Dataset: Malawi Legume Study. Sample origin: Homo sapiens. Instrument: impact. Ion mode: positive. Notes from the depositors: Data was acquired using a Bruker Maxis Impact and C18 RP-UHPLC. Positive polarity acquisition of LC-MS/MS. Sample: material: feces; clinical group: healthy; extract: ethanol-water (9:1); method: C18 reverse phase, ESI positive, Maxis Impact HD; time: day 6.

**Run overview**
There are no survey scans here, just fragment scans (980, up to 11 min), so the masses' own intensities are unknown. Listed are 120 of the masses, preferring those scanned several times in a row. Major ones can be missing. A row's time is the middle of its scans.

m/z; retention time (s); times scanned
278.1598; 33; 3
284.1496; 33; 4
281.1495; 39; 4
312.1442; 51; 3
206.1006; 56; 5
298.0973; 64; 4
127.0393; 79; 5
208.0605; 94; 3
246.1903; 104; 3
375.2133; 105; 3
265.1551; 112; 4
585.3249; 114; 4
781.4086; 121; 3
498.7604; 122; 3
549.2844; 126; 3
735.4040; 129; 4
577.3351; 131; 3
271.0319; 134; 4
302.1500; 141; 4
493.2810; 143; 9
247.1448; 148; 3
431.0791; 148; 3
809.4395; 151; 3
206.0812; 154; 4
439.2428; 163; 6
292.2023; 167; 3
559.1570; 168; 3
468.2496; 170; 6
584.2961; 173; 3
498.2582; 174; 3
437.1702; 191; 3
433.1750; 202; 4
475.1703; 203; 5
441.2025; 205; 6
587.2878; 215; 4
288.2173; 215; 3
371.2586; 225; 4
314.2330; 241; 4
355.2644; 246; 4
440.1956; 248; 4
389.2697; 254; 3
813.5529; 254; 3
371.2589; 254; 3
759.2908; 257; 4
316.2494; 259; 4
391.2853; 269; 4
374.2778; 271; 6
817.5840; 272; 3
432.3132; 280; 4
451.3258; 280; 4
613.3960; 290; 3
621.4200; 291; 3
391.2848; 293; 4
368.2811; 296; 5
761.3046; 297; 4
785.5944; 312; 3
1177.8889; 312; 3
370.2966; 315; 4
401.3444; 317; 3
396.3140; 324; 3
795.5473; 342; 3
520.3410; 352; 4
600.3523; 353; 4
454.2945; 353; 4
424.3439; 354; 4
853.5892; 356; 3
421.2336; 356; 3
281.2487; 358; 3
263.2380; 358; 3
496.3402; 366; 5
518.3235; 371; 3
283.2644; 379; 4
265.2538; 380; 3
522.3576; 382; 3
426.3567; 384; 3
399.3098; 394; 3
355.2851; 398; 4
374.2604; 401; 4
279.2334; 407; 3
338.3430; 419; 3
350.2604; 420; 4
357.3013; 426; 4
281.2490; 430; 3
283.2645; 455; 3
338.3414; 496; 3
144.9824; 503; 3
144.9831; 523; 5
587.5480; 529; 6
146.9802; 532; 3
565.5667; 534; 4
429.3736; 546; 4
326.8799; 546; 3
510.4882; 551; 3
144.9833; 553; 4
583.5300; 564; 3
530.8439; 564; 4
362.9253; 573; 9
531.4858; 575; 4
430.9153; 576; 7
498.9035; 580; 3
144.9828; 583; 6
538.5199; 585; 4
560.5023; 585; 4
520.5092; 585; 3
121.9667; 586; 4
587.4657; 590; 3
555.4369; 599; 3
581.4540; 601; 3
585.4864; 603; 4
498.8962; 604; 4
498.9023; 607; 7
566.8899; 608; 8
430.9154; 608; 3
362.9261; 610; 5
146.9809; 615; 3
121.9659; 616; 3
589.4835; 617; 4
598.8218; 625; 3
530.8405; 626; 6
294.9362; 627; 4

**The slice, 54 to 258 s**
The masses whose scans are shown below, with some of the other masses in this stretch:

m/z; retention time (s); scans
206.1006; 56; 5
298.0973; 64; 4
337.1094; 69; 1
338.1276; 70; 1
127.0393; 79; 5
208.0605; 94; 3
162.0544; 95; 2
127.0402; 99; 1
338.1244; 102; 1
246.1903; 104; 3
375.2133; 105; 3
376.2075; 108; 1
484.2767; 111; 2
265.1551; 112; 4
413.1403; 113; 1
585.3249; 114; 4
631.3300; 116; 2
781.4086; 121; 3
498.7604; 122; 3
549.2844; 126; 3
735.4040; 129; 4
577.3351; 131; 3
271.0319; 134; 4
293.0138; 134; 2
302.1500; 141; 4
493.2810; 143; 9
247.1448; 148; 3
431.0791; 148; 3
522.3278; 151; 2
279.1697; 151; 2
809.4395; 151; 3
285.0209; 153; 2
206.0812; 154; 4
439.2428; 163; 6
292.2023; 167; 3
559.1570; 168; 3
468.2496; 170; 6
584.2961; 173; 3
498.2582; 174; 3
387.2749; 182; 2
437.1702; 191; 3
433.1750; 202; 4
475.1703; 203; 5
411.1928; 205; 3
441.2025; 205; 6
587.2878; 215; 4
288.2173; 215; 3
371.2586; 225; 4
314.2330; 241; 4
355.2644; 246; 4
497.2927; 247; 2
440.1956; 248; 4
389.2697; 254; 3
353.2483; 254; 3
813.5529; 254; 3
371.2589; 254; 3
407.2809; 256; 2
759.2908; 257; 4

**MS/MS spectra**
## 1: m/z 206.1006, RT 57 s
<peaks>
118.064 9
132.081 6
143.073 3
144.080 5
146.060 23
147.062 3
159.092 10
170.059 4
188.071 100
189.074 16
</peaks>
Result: By mass alone: 132.081 C9H10N+.

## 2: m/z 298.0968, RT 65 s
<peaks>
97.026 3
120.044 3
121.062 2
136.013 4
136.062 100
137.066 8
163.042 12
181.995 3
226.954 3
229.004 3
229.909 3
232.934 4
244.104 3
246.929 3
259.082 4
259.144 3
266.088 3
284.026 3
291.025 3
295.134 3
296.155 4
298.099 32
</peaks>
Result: Tentatively 5'-methylthioadenosine, CSCC1OC(n2cnc3c(N)ncnc32)C(O)C1O or a related isomer (C11H15N5O3S, [M+H]+). This scan alone may not settle the call. (p = 0.65).
Peaks:
  136.062 = C5H6N5+
  163.042 = C6H11O3S+
  298.099 = C11H16N5O3S+ (precursor)
Chance of each structure for C11H15N5O3S [M+H]+:
  5'-methylthioadenosine, CSCC1OC(n2cnc3c(N)ncnc32)C(O)C1O 21%
  none of these 79%

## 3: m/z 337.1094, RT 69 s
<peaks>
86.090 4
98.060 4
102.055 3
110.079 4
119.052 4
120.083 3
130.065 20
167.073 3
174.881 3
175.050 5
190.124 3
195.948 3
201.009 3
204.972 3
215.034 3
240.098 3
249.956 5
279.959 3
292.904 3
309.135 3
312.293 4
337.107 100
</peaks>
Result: By mass alone: 130.065 C9H8N+, 102.055 C4H8NO2+.

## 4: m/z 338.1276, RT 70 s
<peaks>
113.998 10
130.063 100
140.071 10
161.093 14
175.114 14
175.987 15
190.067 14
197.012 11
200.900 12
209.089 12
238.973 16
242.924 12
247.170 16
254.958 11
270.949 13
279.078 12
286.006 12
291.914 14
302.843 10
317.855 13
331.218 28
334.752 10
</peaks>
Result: Tentative formulas, best first: C16H21ClN3O3+, score 0.11.

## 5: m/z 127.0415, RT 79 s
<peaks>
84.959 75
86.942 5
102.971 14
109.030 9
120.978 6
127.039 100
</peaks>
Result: Likely inorganic or metal-containing ion. This scan alone may not settle the call. (p = 0.59)

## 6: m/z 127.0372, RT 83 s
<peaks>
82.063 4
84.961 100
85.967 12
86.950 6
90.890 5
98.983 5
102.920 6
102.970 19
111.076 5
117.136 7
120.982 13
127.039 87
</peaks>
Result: Likely inorganic or metal-containing ion. (p = 0.80)

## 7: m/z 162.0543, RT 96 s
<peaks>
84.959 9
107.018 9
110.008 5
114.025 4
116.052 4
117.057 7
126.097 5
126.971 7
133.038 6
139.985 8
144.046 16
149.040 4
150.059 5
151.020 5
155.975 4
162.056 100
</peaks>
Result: Ion formula probably C9H8NO2+. This scan alone may not settle the call.

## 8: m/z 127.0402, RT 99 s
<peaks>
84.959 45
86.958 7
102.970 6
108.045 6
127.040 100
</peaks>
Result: Ion formula probably C6H7O3+. This scan alone may not settle the call.

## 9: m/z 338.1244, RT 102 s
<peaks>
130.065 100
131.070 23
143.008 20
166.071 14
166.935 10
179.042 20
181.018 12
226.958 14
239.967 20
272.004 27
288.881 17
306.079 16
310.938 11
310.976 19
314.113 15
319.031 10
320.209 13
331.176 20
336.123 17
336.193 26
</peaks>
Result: Ion formula probably C16H20NO7+. This scan alone may not settle the call.

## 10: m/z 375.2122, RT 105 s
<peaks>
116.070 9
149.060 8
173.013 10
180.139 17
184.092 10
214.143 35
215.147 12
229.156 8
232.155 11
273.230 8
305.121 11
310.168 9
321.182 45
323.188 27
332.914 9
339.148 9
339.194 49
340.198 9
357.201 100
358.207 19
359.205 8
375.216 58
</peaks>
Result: Ion C17H31N2O7+, likely [M+H]+ of C17H30N2O7; structure open. This scan alone may not settle the call. (p = 0.74).
Peaks:
  116.070 = C5H10NO2+
  149.060 = C9H9O2+
  180.139 = C11H18NO+
  229.156 = C11H21N2O3+
  232.155 = C11H22NO4+
  310.168 = C16H24NO5+
  321.182 = C17H25N2O4+
  339.194 = C17H27N2O5+
  357.201 = C17H29N2O6+
  375.216 = C17H31N2O7+ (precursor)

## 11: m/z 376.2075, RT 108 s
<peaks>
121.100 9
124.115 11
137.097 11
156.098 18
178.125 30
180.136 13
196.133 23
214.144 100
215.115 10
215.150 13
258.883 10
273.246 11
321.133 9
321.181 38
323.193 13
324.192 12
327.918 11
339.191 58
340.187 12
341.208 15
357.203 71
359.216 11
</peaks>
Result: Precursor loses 2 H2O to 340.187. By mass alone: 137.097 C9H13O+.

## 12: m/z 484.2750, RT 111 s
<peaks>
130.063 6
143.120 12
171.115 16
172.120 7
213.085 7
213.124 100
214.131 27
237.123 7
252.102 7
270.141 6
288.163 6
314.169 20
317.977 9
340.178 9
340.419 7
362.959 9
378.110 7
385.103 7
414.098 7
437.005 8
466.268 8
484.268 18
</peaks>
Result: Ion C22H38N5O7+, likely [M+H]+ of C22H37N5O7; structure open. This scan alone may not settle the call. (p = 0.83).
Peaks:
  213.124 = C10H17N2O3+
  214.131 = C8H16N5O2+
  237.123 = C12H17N2O3+
  252.102 = C16H14NO2+
  270.141 = C7H20N5O6+
  314.169 = C9H24N5O7+
  340.178 = C17H26NO6+
  466.268 = C22H36N5O6+

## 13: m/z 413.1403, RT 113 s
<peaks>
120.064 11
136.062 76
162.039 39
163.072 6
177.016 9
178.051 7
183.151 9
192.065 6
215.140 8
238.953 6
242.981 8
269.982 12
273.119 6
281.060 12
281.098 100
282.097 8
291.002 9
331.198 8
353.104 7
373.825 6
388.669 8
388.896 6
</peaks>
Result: Tentatively N6-Threonylcarbamoyladenosine, CC(O)C(NC(=O)Nc1ncnc2c1ncn2C1OC(CO)C(O)C1O)C(=O)O (C15H20N6O8, [M+H]+). (p = 0.55).
Peaks:
  136.062 = C5H6N5+
  162.039 = C5H8NO5+
  178.051 = C9H8NO3+
  273.119 = C10H17N4O5+
  281.060 = C6H11N5O8+•
  281.098 = C9H17N2O8+
Chance of each structure for C15H20N6O8 [M+H]+:
  N6-Threonylcarbamoyladenosine, CC(O)C(NC(=O)Nc1ncnc2c1ncn2C1OC(CO)C(O)C1O)C(=O)O 55%
  none of these 45%

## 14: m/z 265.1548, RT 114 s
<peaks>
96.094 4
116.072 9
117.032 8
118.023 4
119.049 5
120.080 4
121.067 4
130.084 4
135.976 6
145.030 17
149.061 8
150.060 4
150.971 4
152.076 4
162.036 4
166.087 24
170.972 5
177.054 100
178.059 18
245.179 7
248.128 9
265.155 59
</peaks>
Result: Tentatively Feruloylputrescine, COc1cc(C=CC(=O)NCCCCN)ccc1O (C14H20N2O3, [M+H]+). (p = 0.53).
Peaks:
  119.049 = C8H7O+
  149.061 = C9H9O2+
  166.087 = C9H12NO2+
  177.054 = C10H9O3+
  248.128 = C14H18NO3+
  265.155 = C14H21N2O3+ (precursor)
Chance of each structure for C14H20N2O3 [M+H]+:
  Feruloylputrescine, COc1cc(C=CC(=O)NCCCCN)ccc1O 53%
  COc1ccc(C=CC(=O)NCCCCN)cc1O 12%
  none of these 35%

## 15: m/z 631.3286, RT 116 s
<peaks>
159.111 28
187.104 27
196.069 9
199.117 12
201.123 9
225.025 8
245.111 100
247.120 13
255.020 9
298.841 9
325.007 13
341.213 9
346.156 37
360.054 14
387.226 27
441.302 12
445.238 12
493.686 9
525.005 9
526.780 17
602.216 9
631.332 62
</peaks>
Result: Ion C27H47N6O11+, likely [M+H]+ of C27H46N6O11; structure open. This scan alone may not settle the call. (p = 0.77).
Peaks:
  245.111 = C5H17N4O7+
  247.120 = C12H15N4O2+
  360.054 = C11H12N4O10+•
  441.302 = C17H41N6O7+
  631.332 = C27H47N6O11+ (precursor)

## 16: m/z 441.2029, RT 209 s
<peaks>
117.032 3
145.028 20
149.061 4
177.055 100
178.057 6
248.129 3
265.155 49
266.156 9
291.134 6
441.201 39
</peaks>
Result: Putatively Diferuloyl putrescine (C24H28N2O6, [M+H]+): COc1cc(C=CC(=O)NCCCCNC(=O)C=Cc2ccc(O)c(OC)c2)ccc1O No standard was run, so an isomer is possible.
Peaks:
  145.028 = C9H5O2+
  149.061 = C9H9O2+
  177.055 = C10H9O3+ feruloyl acylium
  248.129 = C14H18NO3+
  265.155 = C14H21N2O3+
  291.134 = C15H19N2O4+
  441.201 = C24H29N2O6+ (precursor)

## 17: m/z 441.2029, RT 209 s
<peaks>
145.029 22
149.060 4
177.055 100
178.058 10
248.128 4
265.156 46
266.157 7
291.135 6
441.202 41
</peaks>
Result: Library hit: Diferuloyl putrescine; C24H28N2O6; [M+H]+; COc1cc(C=CC(=O)NCCCCNC(=O)C=Cc2ccc(O)c(OC)c2)ccc1O.
Peaks:
  145.029 = C9H5O2+
  149.060 = C9H9O2+
  177.055 = C10H9O3+ feruloyl acylium
  248.128 = C14H18NO3+
  265.156 = C14H21N2O3+
  291.135 = C15H19N2O4+
  441.202 = C24H29N2O6+ (precursor)

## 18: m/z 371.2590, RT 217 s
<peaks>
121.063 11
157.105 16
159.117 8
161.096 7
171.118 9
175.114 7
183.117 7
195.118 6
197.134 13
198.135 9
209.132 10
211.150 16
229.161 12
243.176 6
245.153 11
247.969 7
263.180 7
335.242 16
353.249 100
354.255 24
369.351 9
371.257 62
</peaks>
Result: Composition C24H35O3+; not identified further. (p = 1.00).
Peaks:
  159.117 = C12H15+
  161.096 = C11H13O+
  171.118 = C13H15+
  183.117 = C14H15+
  195.118 = C15H15+
  197.134 = C15H17+
  209.132 = C16H17+
  211.150 = C16H19+
  229.161 = C16H21O+
  243.176 = C17H23O+
  245.153 = C16H21O2+
  353.249 = C24H33O2+
  371.257 = C24H35O3+ (precursor)

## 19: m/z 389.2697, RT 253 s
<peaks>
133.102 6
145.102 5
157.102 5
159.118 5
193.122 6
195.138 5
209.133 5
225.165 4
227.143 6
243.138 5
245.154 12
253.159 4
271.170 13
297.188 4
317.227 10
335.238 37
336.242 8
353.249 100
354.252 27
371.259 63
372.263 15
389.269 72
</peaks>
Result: Composition C24H37O4+; not identified further. (p = 1.00).
Peaks:
  133.102 = C10H13+
  145.102 = C11H13+
  157.102 = C12H13+
  159.118 = C12H15+
  193.122 = C12H17O2+
  195.138 = C12H19O2+
  209.133 = C16H17+
  225.165 = C17H21+
  227.143 = C16H19O+
  243.138 = C16H19O2+
  245.154 = C16H21O2+
  271.170 = C18H23O2+
  317.227 = C24H29+
  335.238 = C24H31O+
  353.249 = C24H33O2+
  371.259 = C24H35O3+
  389.269 = C24H37O4+ (precursor)

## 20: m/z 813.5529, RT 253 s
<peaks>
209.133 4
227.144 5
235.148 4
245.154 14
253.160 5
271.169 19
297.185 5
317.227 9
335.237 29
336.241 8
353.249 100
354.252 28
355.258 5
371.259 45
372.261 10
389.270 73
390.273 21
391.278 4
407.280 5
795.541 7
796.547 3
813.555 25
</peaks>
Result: Composition C48H77O10+; not identified further. (p = 1.00).
Peaks:
  227.144 = C16H19O+
  235.148 = C18H19+
  245.154 = C16H21O2+
  253.160 = C18H21O+
  271.169 = C18H23O2+
  297.185 = C20H25O2+
  317.227 = C24H29+
  335.237 = C24H31O+
  353.249 = C24H33O2+
  371.259 = C24H35O3+
  389.270 = C24H37O4+
  407.280 = C24H39O5+
  795.541 = C48H75O9+
  813.555 = C48H77O10+ (precursor)

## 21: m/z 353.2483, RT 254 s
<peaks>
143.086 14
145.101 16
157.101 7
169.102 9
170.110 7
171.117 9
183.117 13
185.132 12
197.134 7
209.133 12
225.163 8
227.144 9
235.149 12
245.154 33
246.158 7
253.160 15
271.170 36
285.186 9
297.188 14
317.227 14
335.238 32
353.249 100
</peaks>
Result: Composition C24H33O2+; not identified further. May be an in-source fragment. (p = 1.00).
Peaks:
  143.086 = C11H11+
  145.101 = C11H13+
  157.101 = C12H13+
  169.102 = C13H13+
  170.110 = C13H14+•
  171.117 = C13H15+
  183.117 = C14H15+
  185.132 = C14H17+
  197.134 = C15H17+
  209.133 = C16H17+
  225.163 = C17H21+
  227.144 = C16H19O+
  235.149 = C18H19+
  245.154 = C16H21O2+
  253.160 = C18H21O+
  271.170 = C18H23O2+
  285.186 = C19H25O2+
  297.188 = C20H25O2+
  317.227 = C24H29+
  335.238 = C24H31O+
  353.249 = C24H33O2+ (precursor)

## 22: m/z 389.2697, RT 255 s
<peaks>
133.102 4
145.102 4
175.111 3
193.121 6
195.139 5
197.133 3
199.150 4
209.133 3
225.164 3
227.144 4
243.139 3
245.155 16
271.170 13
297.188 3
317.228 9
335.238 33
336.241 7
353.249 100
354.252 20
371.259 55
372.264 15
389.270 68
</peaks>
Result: Composition C24H37O4+; not identified further. (p = 1.00). Class: Steroids and steroid derivatives.
Peaks:
  193.121 = C12H17O2+
  195.139 = C12H19O2+
  199.150 = C15H19+
  245.155 = C16H21O2+
  271.170 = C18H23O2+
  317.228 = C24H29+
  335.238 = C24H31O+
  353.249 = C24H33O2+
  371.259 = C24H35O3+
  389.270 = C24H37O4+ (precursor)

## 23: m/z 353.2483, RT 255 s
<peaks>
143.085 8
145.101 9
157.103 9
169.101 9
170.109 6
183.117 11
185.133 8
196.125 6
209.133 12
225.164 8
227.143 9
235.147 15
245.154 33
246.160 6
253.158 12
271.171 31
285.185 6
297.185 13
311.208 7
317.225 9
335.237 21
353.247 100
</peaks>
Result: Composition C24H33O2+; not identified further. May be an in-source fragment. (p = 1.00).
Peaks:
  143.085 = C11H11+
  145.101 = C11H13+
  169.101 = C13H13+
  170.109 = C13H14+•
  183.117 = C14H15+
  185.133 = C14H17+
  196.125 = C15H16+•
  209.133 = C16H17+
  225.164 = C17H21+
  227.143 = C16H19O+
  235.147 = C18H19+
  245.154 = C16H21O2+
  253.158 = C18H21O+
  271.171 = C18H23O2+
  285.185 = C19H25O2+
  297.185 = C20H25O2+
  317.225 = C24H29+
  335.237 = C24H31O+
  353.247 = C24H33O2+ (precursor)

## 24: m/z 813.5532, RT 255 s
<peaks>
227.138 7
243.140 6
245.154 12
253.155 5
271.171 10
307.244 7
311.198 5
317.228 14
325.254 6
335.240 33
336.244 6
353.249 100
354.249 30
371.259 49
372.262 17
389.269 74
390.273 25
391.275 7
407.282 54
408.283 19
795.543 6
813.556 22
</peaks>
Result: Composition C48H77O10+; not identified further. (p = 1.00).
Peaks:
  243.140 = C16H19O2+
  245.154 = C16H21O2+
  271.171 = C18H23O2+
  307.244 = C23H31+
  317.228 = C24H29+
  325.254 = C23H33O+
  353.249 = C24H33O2+
  371.259 = C24H35O3+
  389.269 = C24H37O4+
  407.282 = C24H39O5+
  408.283 = C31H36+•
  795.543 = C48H75O9+
  813.556 = C48H77O10+ (precursor)

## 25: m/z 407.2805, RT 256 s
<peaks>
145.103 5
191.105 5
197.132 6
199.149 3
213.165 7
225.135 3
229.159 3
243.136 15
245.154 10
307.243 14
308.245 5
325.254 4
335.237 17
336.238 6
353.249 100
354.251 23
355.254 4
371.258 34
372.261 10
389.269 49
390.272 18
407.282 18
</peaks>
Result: Level 3: C24H38O5 | [M+H]+ | 3-alpha-7-beta-12-keto or isomer | C1(=O)CC2C(C(O)CC3CC(O)CCC32C)C2CCC(C(C)CCC(=O)O)C12C The isomer 7-Ketodeoxycholic acid (CC(CCC(=O)O)C1CCC2C3C(=O)CC4CC(O)CCC4(C)C3CC(O)C12C) fits about as well.
Peaks:
  197.132 = C15H17+
  199.149 = C15H19+
  213.165 = C16H21+
  245.154 = C16H21O2+
  307.243 = C23H31+
  325.254 = C23H33O+
  335.237 = C24H31O+
  353.249 = C24H33O2+
  371.258 = C24H35O3+
  389.269 = C24H37O4+
  407.282 = C24H39O5+ (precursor)

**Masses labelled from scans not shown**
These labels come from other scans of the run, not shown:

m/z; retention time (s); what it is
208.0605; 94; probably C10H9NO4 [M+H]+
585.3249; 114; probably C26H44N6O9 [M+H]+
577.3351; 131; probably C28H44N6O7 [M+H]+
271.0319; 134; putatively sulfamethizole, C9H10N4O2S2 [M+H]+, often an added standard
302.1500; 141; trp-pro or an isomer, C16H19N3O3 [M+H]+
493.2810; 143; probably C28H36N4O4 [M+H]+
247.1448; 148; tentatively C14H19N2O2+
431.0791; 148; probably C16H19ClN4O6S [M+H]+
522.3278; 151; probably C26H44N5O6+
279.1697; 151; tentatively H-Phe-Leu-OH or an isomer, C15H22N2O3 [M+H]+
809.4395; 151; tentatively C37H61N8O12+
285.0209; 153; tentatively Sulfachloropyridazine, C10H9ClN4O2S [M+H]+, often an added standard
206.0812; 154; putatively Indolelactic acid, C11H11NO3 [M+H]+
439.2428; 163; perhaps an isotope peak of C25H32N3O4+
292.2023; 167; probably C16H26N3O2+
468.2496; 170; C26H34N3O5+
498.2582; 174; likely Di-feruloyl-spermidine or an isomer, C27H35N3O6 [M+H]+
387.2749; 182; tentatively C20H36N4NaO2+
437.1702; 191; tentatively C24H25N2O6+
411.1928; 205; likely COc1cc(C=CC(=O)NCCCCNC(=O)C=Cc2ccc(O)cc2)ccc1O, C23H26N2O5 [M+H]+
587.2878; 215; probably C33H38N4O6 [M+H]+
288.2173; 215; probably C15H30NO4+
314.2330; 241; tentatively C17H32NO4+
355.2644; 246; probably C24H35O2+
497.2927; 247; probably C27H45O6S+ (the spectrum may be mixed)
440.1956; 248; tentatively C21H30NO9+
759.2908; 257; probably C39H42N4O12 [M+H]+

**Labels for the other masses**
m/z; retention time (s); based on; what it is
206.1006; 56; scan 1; not assigned
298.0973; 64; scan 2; tentatively 5'-methylthioadenosine or an isomer, C11H15N5O3S [M+H]+
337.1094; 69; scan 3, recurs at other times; not assigned (perhaps background, or a peak's tail)
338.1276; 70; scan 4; not assigned
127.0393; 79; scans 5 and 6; probably an inorganic or metal-containing ion
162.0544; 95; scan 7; tentatively C9H8NO2+
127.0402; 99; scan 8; tentatively C6H7O3+
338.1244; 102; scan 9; tentatively C16H20NO7+
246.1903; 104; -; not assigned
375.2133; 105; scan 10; probably C17H30N2O7 [M+H]+
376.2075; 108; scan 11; not assigned
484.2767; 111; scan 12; probably C22H37N5O7 [M+H]+
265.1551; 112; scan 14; tentatively Feruloylputrescine, C14H20N2O3 [M+H]+
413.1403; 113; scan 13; tentatively N6-Threonylcarbamoyladenosine, C15H20N6O8 [M+H]+
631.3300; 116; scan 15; probably C27H46N6O11 [M+H]+
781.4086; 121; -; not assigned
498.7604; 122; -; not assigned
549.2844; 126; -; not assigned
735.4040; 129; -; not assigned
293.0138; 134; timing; probably [M+Na]+ of the molecule that gives 271.0319 (putatively sulfamethizole), often an added standard
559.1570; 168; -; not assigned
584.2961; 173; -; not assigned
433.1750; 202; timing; probably [M+Na]+ of the molecule that gives 411.1928 (C23H26N2O5)
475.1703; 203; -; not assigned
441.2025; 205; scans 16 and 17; putatively Diferuloyl putrescine, C24H28N2O6 [M+H]+
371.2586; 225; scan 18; C24H35O3+
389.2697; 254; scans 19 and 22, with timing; probably [M+H-H2O]+ of the molecule that gives 407.2809 (tentatively 3-alpha-7-beta-12-keto or an isomer)
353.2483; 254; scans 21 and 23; C24H33O2+
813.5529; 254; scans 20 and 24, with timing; probably [2M+H]+ of the molecule that gives 407.2809 (tentatively 3-alpha-7-beta-12-keto or an isomer)
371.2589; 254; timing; probably [M+H-2H2O]+ of the molecule that gives 407.2809 (tentatively 3-alpha-7-beta-12-keto or an isomer)
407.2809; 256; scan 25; tentatively 3-alpha-7-beta-12-keto or an isomer, C24H38O5 [M+H]+

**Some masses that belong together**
- At 134 s, 2 masses probably come from one molecule, putatively sulfamethizole (C9H10N4O2S2), often an added standard: 271.0319 [M+H]+ and 293.0138 [M+Na]+.
- At 205 s, 2 masses probably come from one molecule, likely COc1cc(C=CC(=O)NCCCCNC(=O)C=Cc2ccc(O)cc2)ccc1O (C23H26N2O5): 411.1928 [M+H]+ and 433.1750 [M+Na]+.
- At 256 s, 4 masses probably come from one molecule, tentatively 3-alpha-7-beta-12-keto or an isomer (C24H38O5): 407.2809 [M+H]+, 389.2697 [M+H-H2O]+, 371.2589 [M+H-2H2O]+ and 813.5529 [2M+H]+.